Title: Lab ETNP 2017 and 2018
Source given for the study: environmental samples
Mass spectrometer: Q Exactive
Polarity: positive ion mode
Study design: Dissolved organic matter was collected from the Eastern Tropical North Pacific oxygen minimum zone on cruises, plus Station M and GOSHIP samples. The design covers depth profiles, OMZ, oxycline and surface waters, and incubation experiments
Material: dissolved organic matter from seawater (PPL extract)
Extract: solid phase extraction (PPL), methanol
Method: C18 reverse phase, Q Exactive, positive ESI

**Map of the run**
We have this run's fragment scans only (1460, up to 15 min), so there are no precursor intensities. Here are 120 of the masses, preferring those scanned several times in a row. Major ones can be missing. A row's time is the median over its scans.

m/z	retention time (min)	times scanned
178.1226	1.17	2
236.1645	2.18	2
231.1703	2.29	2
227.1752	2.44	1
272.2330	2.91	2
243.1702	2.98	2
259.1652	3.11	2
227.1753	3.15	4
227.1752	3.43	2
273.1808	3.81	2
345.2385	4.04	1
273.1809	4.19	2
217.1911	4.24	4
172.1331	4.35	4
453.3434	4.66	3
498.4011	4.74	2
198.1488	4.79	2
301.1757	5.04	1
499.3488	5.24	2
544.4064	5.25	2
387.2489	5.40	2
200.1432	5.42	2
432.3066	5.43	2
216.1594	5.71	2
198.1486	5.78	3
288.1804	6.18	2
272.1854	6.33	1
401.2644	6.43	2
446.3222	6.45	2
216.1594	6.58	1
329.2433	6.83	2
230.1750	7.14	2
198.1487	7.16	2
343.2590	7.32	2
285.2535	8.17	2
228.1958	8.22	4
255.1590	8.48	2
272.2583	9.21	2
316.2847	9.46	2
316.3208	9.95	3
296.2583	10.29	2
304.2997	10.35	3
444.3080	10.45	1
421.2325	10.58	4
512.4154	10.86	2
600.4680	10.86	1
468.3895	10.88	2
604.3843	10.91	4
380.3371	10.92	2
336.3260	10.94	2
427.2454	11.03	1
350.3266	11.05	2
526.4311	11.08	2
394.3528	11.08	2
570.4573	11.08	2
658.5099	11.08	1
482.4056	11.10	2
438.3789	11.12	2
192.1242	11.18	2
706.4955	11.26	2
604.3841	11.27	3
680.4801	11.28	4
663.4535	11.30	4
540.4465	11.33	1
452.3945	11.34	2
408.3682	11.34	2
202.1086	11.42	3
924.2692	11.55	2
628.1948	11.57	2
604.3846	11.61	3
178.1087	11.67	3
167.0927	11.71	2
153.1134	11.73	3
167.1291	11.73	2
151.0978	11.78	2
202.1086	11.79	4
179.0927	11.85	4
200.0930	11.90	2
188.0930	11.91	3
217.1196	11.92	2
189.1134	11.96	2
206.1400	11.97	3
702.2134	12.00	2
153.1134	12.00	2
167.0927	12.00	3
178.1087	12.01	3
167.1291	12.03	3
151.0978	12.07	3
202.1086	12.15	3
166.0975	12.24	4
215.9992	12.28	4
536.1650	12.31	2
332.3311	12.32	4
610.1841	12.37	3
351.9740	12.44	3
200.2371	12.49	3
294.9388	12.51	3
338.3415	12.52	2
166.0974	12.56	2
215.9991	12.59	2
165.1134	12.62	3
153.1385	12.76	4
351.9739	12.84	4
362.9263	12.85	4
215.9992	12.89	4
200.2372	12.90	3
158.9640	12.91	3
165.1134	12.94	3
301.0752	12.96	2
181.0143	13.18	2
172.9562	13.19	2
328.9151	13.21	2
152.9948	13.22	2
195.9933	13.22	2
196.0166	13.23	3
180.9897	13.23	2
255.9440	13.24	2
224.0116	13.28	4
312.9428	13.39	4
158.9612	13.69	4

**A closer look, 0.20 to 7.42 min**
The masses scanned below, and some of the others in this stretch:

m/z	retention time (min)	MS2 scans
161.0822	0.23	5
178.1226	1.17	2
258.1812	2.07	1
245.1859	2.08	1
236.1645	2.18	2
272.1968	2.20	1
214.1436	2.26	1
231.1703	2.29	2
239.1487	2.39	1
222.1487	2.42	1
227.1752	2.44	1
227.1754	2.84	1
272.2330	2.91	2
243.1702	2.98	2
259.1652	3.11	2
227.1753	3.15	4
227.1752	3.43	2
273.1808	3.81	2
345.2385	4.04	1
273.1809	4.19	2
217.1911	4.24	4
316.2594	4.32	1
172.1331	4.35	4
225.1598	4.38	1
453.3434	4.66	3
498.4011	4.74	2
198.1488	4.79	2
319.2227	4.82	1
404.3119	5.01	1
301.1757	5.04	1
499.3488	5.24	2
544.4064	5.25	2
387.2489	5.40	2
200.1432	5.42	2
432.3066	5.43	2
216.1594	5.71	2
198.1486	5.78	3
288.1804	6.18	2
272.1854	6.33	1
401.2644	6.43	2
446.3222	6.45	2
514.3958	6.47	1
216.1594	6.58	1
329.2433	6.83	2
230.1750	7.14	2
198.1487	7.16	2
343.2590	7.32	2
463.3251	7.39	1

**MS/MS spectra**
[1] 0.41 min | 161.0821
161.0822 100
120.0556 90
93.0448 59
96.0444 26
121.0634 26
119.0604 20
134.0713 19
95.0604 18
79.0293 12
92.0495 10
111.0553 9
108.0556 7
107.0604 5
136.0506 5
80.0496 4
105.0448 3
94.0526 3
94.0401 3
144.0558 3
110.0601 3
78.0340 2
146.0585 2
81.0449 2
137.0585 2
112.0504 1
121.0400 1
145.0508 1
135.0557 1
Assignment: Composition C8H9N4+; not identified further.
Annotated peaks: 79.0293 C4H3N2+ loss of C4H6N2; 92.0495 C6H6N+ loss of C2H3N3; 93.0448 C5H5N2+ loss of C3H4N2; 95.0604 C5H7N2+ loss of C3H2N2; 107.0604 C6H7N2+ loss of C2H2N2; 108.0556 C5H6N3+ loss of C3H3N; 119.0604 C7H7N2+ loss of CH2N2; 120.0556 C6H6N3+ loss of C2H3N; 121.0634 C6H7N3+•; 134.0713 C7H8N3+ loss of HCN; 161.0822 C8H9N4+ precursor

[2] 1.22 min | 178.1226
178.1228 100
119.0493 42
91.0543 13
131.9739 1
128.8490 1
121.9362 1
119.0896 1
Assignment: Composition C11H16NO+; not identified further.
Annotated peaks: 91.0543 C7H7+ loss of C4H9NO; 119.0493 C8H7O+ loss of C3H9N; 178.1228 C11H16NO+ precursor
Possible structures for C11H16NO [M]+ (probability): trimethyl(phenacyl)azanium, C[N+](C)(C)CC(=O)c1ccccc1 31%; other 69%

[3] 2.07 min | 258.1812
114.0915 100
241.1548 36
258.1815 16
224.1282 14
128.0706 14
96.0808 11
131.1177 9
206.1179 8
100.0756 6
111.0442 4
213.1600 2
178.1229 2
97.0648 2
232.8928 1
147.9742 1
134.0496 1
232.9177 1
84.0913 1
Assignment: Ion C12H24N3O3+, likely [M+H]+ of C12H23N3O3; structure open. Class: Fatty Acyls.
Annotated peaks: 96.0808 C6H10N+ loss of C6H14N2O3; 100.0756 C5H10NO+ loss of C7H14N2O2; 111.0442 C6H7O2+ loss of C6H17N3O; 114.0915 C6H12NO+ loss of C6H12N2O2; 128.0706 C6H10NO2+ loss of C6H14N2O; 131.1177 C6H15N2O+ loss of C6H9NO2; 241.1548 C12H21N2O3+ loss of NH3; 258.1815 C12H24N3O3+ precursor
Possible structures for C12H23N3O3 [M+H]+ (probability): NC(=O)CCCCCNC(=O)CCCCC(N)=O (in silico) 18%; other 82%

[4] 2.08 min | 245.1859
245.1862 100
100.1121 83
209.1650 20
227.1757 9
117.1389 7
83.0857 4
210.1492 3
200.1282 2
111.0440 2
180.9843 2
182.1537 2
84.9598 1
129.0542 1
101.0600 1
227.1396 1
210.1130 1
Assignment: Ion C12H25N2O3+, likely [M+H]+ of C12H24N2O3; structure open.
Annotated peaks: 83.0857 C6H11+ loss of C6H14N2O3; 100.1121 C6H14N+ loss of C6H11NO3; 117.1389 C6H17N2+ loss of C6H8O3; 209.1650 C12H21N2O+ loss of 2 H2O; 210.1492 C12H20NO2+ loss of H2O + NH3; 227.1757 C12H23N2O2+ loss of H2O; 245.1862 C12H25N2O3+ precursor
Possible structures for C12H24N2O3 [M+H]+ (probability): 6-(6-aminohexylamino)-6-oxohexanoic acid, NCCCCCCNC(=O)CCCCC(=O)O (in silico) 22%; other 78%

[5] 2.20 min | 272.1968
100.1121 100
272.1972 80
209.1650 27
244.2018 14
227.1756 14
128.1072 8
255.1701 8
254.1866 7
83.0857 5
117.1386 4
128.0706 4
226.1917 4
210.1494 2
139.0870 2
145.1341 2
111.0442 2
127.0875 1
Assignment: Ion C13H26N3O3+, likely [M+H]+ of C13H25N3O3; structure open.
Annotated peaks: 83.0857 C6H11+ loss of C7H15N3O3; 100.1121 C6H14N+ loss of C7H12N2O3; 117.1386 C6H17N2+ loss of C7H9NO3; 128.0706 C6H10NO2+ loss of C7H16N2O; 128.1072 C7H14NO+ loss of C6H12N2O2; 209.1650 C12H21N2O+ loss of CH5NO2; 227.1756 C12H23N2O2+ loss of CH3NO; 244.2018 C12H26N3O2+ loss of CO; 254.1866 C13H24N3O2+ loss of H2O; 255.1701 C13H23N2O3+ loss of NH3; 272.1972 C13H26N3O3+ precursor

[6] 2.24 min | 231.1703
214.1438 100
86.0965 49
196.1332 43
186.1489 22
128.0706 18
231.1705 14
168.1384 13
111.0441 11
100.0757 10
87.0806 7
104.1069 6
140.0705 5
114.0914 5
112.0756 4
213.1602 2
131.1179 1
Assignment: Ion C11H23N2O3+, likely [M+H]+ of C11H22N2O3; structure open. Class: Fatty Acyls.
Annotated peaks: 86.0965 C5H12N+ loss of C6H11NO3; 87.0806 C5H11O+ loss of C6H12N2O2; 100.0757 C5H10NO+ loss of C6H13NO2; 104.1069 C5H14NO+ loss of C6H9NO2; 111.0441 C6H7O2+; 114.0914 C6H12NO+ loss of C5H11NO2; 128.0706 C6H10NO2+ loss of C5H13NO; 168.1384 C10H18NO+ loss of CH5NO2; 186.1489 C10H20NO2+ loss of CH3NO; 196.1332 C11H18NO2+ loss of H2O + NH3; 214.1438 C11H20NO3+ loss of NH3; 231.1705 C11H23N2O3+ precursor
Possible structures for C11H22N2O3 [M+H]+ (probability): NC(=O)CCCCC(=O)NCCCCCO (in silico) 14%; other 86%

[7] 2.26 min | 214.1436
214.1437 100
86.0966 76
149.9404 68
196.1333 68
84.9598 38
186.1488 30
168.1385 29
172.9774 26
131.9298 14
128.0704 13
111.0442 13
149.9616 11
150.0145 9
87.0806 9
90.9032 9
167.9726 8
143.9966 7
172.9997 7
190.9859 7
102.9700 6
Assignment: Elutes with scan 6, and together they fit one molecule, C11H22N2O3, as [M+H]+ there and [M+H-NH3]+ here. So this ion is probably C11H20NO3+.
Annotated peaks: 86.0966 C5H12N+ loss of C6H8O3; 87.0806 C5H11O+ loss of C6H9NO2; 111.0442 C6H7O2+ loss of C5H13NO; 128.0704 C6H10NO2+ loss of C5H10O; 168.1385 C10H18NO+ loss of CH2O2; 186.1488 C10H20NO2+ loss of CO; 196.1333 C11H18NO2+ loss of H2O; 214.1437 C11H20NO3+ precursor
Possible structures for C11H21NO4 [M+H-H2O]+ (probability): 6-(5-hydroxypentylamino)-6-oxohexanoic acid, O=C(O)CCCCC(=O)NCCCCCO 11%; other 89%

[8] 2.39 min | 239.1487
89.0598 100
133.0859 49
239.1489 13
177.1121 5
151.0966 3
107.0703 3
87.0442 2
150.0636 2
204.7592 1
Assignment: Composition C10H23O6+; not identified further. Class: Organooxygen compounds. May be an in-source fragment.
Annotated peaks: 89.0598 C4H9O2+ loss of C6H14O4; 133.0859 C6H13O3+ loss of C4H10O3; 177.1121 C8H17O4+ loss of C2H6O2; 239.1489 C10H23O6+ precursor

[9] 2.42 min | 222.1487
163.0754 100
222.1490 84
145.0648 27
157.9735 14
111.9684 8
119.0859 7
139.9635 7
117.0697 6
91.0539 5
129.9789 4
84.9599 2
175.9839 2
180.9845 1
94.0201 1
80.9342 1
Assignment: Composition C13H20NO2+; not identified further.
Annotated peaks: 91.0539 C7H7+ loss of C6H13NO2; 117.0697 C9H9+ loss of C4H11NO2; 119.0859 C9H11+ loss of C4H9NO2; 145.0648 C10H9O+; 163.0754 C10H11O2+ loss of C3H9N; 222.1490 C13H20NO2+ precursor

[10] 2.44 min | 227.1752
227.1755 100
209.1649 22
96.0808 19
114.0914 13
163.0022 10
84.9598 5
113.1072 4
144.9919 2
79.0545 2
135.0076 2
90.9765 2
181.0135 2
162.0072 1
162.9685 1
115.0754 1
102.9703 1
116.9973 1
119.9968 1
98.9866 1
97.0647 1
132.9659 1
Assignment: Composition C12H23N2O2+; not identified further.
Annotated peaks: 79.0545 C6H7+ loss of C6H16N2O2; 96.0808 C6H10N+ loss of C6H13NO2; 113.1072 C6H13N2+ loss of C6H10O2; 114.0914 C6H12NO+ loss of C6H11NO; 115.0754 C6H11O2+ loss of C6H12N2; 209.1649 C12H21N2O+ loss of H2O; 227.1755 C12H23N2O2+ precursor

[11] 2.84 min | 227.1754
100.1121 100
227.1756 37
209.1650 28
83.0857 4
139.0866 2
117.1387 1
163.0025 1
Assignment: Composition C12H23N2O2+; not identified further.
Annotated peaks: 83.0857 C6H11+ loss of C6H12N2O2; 100.1121 C6H14N+ loss of C6H9NO2; 209.1650 C12H21N2O+ loss of H2O; 227.1756 C12H23N2O2+ precursor

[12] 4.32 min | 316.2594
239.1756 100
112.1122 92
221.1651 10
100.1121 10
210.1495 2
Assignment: Tentative formulas, best first: C16H34N3O3+, score 0.78. If right, neutral C16H33N3O3, [M+H]+. Assuming C16H34N3O3+: fragment formulas: 239.1756 C13H23N2O2+, 221.1651 C13H21N2O+, 112.1122 C7H14N+, 100.1121 C6H14N+. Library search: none.

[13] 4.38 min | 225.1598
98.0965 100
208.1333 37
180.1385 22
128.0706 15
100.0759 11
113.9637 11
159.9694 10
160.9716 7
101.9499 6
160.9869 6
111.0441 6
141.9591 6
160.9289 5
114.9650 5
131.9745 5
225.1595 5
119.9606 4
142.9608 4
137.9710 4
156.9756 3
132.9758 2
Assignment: Composition C12H21N2O2+; not identified further. A better scan would help confirm this.
Annotated peaks: 98.0965 C6H12N+ loss of C6H9NO2; 100.0759 C5H10NO+ loss of C7H11NO; 111.0441 C6H7O2+ loss of C6H14N2; 128.0706 C6H10NO2+ loss of C6H11N; 180.1385 C11H18NO+ loss of CH3NO; 208.1333 C12H18NO2+ loss of NH3; 225.1595 C12H21N2O2+ precursor

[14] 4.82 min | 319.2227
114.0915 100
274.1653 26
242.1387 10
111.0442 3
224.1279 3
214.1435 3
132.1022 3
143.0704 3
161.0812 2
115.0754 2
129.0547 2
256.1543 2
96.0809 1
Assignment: Ion formula probably C15H31N2O5+.
Annotated peaks: 114.0915 C6H12NO+; 242.1387 C12H20NO4+; 274.1653 C13H24NO5+ loss of C2H7N

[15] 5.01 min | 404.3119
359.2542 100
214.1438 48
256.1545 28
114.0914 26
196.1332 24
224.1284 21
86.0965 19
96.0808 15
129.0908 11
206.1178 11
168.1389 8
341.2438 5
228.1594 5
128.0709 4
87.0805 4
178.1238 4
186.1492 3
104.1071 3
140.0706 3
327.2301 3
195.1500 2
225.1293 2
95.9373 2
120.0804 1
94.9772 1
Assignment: Mass differences fit C2H7N to 359.2542. By mass alone: 129.0908 C7H13O2+, 114.0914 C6H12NO+, 96.0808 C6H10N+, 86.0965 C5H12N+. Commonly read as 86.0965 (leucine or isoleucine immonium), though other structures fit. Tentative formulas, best first: C20H42N3O5+, score 0.37. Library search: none.

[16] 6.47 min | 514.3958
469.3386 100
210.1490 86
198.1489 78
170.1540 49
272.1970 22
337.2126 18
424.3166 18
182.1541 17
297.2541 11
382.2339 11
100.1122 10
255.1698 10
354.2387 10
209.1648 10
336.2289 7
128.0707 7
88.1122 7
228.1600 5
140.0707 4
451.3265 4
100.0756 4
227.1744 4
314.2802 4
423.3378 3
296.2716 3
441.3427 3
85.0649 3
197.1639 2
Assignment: Mass differences fit C2H7N to 469.3386. By mass alone: 170.1540 C10H20NO+, 128.0707 C6H10NO2+, 100.1122 C6H14N+, 88.1122 C5H14N+. Formula: undetermined. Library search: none.

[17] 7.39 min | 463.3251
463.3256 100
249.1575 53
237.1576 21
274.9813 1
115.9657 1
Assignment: Ion formula probably C23H44N4NaO4+. Class: Carboxylic acids and derivatives.
Annotated peaks: 237.1576 C11H22N2NaO2+; 249.1575 C12H22N2NaO2+; 463.3256 C23H44N4NaO4+ precursor
Possible structures for C23H44N4O4 [M+Na]+ (probability): CCC(CC(C)C(=O)NCNC(=O)C(C)CC(CC)C(=O)NC(C)C)C(=O)NC(C)C 14%; other 86%

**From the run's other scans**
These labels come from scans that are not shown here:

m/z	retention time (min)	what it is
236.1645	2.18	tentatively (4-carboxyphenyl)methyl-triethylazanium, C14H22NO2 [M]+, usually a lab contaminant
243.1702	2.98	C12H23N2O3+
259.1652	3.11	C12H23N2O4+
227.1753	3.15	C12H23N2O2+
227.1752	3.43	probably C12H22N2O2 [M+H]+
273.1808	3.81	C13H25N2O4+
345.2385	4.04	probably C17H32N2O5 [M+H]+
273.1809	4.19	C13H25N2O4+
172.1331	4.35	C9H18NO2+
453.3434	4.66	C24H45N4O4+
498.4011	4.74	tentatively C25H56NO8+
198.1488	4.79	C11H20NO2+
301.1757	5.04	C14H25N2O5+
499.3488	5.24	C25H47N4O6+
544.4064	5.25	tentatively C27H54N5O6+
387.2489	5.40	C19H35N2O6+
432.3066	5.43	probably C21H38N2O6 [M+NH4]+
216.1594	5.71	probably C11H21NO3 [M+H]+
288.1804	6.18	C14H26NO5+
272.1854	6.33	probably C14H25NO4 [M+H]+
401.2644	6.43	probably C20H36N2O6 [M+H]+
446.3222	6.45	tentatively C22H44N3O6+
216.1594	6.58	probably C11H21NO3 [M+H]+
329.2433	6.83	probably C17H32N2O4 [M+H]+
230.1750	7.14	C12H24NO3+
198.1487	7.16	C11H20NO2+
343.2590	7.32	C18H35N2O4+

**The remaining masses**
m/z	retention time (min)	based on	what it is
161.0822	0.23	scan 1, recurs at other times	C8H9N4+ (perhaps background, or a peak's tail)
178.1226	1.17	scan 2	C11H16NO+
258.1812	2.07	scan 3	probably C12H23N3O3 [M+H]+
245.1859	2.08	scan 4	probably C12H24N2O3 [M+H]+
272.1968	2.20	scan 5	probably C13H25N3O3 [M+H]+
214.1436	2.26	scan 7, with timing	probably [M+H-NH3]+ of the molecule that gives 231.1703 (C11H22N2O3)
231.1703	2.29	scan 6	probably C11H22N2O3 [M+H]+
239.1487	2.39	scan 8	C10H23O6+
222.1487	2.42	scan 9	C13H20NO2+
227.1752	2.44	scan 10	C12H23N2O2+
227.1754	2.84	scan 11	C12H23N2O2+
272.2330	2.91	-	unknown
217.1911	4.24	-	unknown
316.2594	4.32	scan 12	unknown
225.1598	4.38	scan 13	probably C12H21N2O2+
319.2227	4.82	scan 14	tentatively C15H31N2O5+
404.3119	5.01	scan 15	unknown
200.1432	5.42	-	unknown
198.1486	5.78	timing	probably [M+H-H2O]+ of the molecule that gives 216.1594 (C11H21NO3)
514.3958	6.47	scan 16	unknown
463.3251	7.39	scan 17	tentatively C23H44N4NaO4+

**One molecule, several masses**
- At 2.29 min, 2 masses probably come from one molecule, C11H22N2O3: 231.1703 [M+H]+ and 214.1436 [M+H-NH3]+.
- At 5.71 min, 2 masses probably come from one molecule, C11H21NO3: 216.1594 [M+H]+ and 198.1486 [M+H-H2O]+.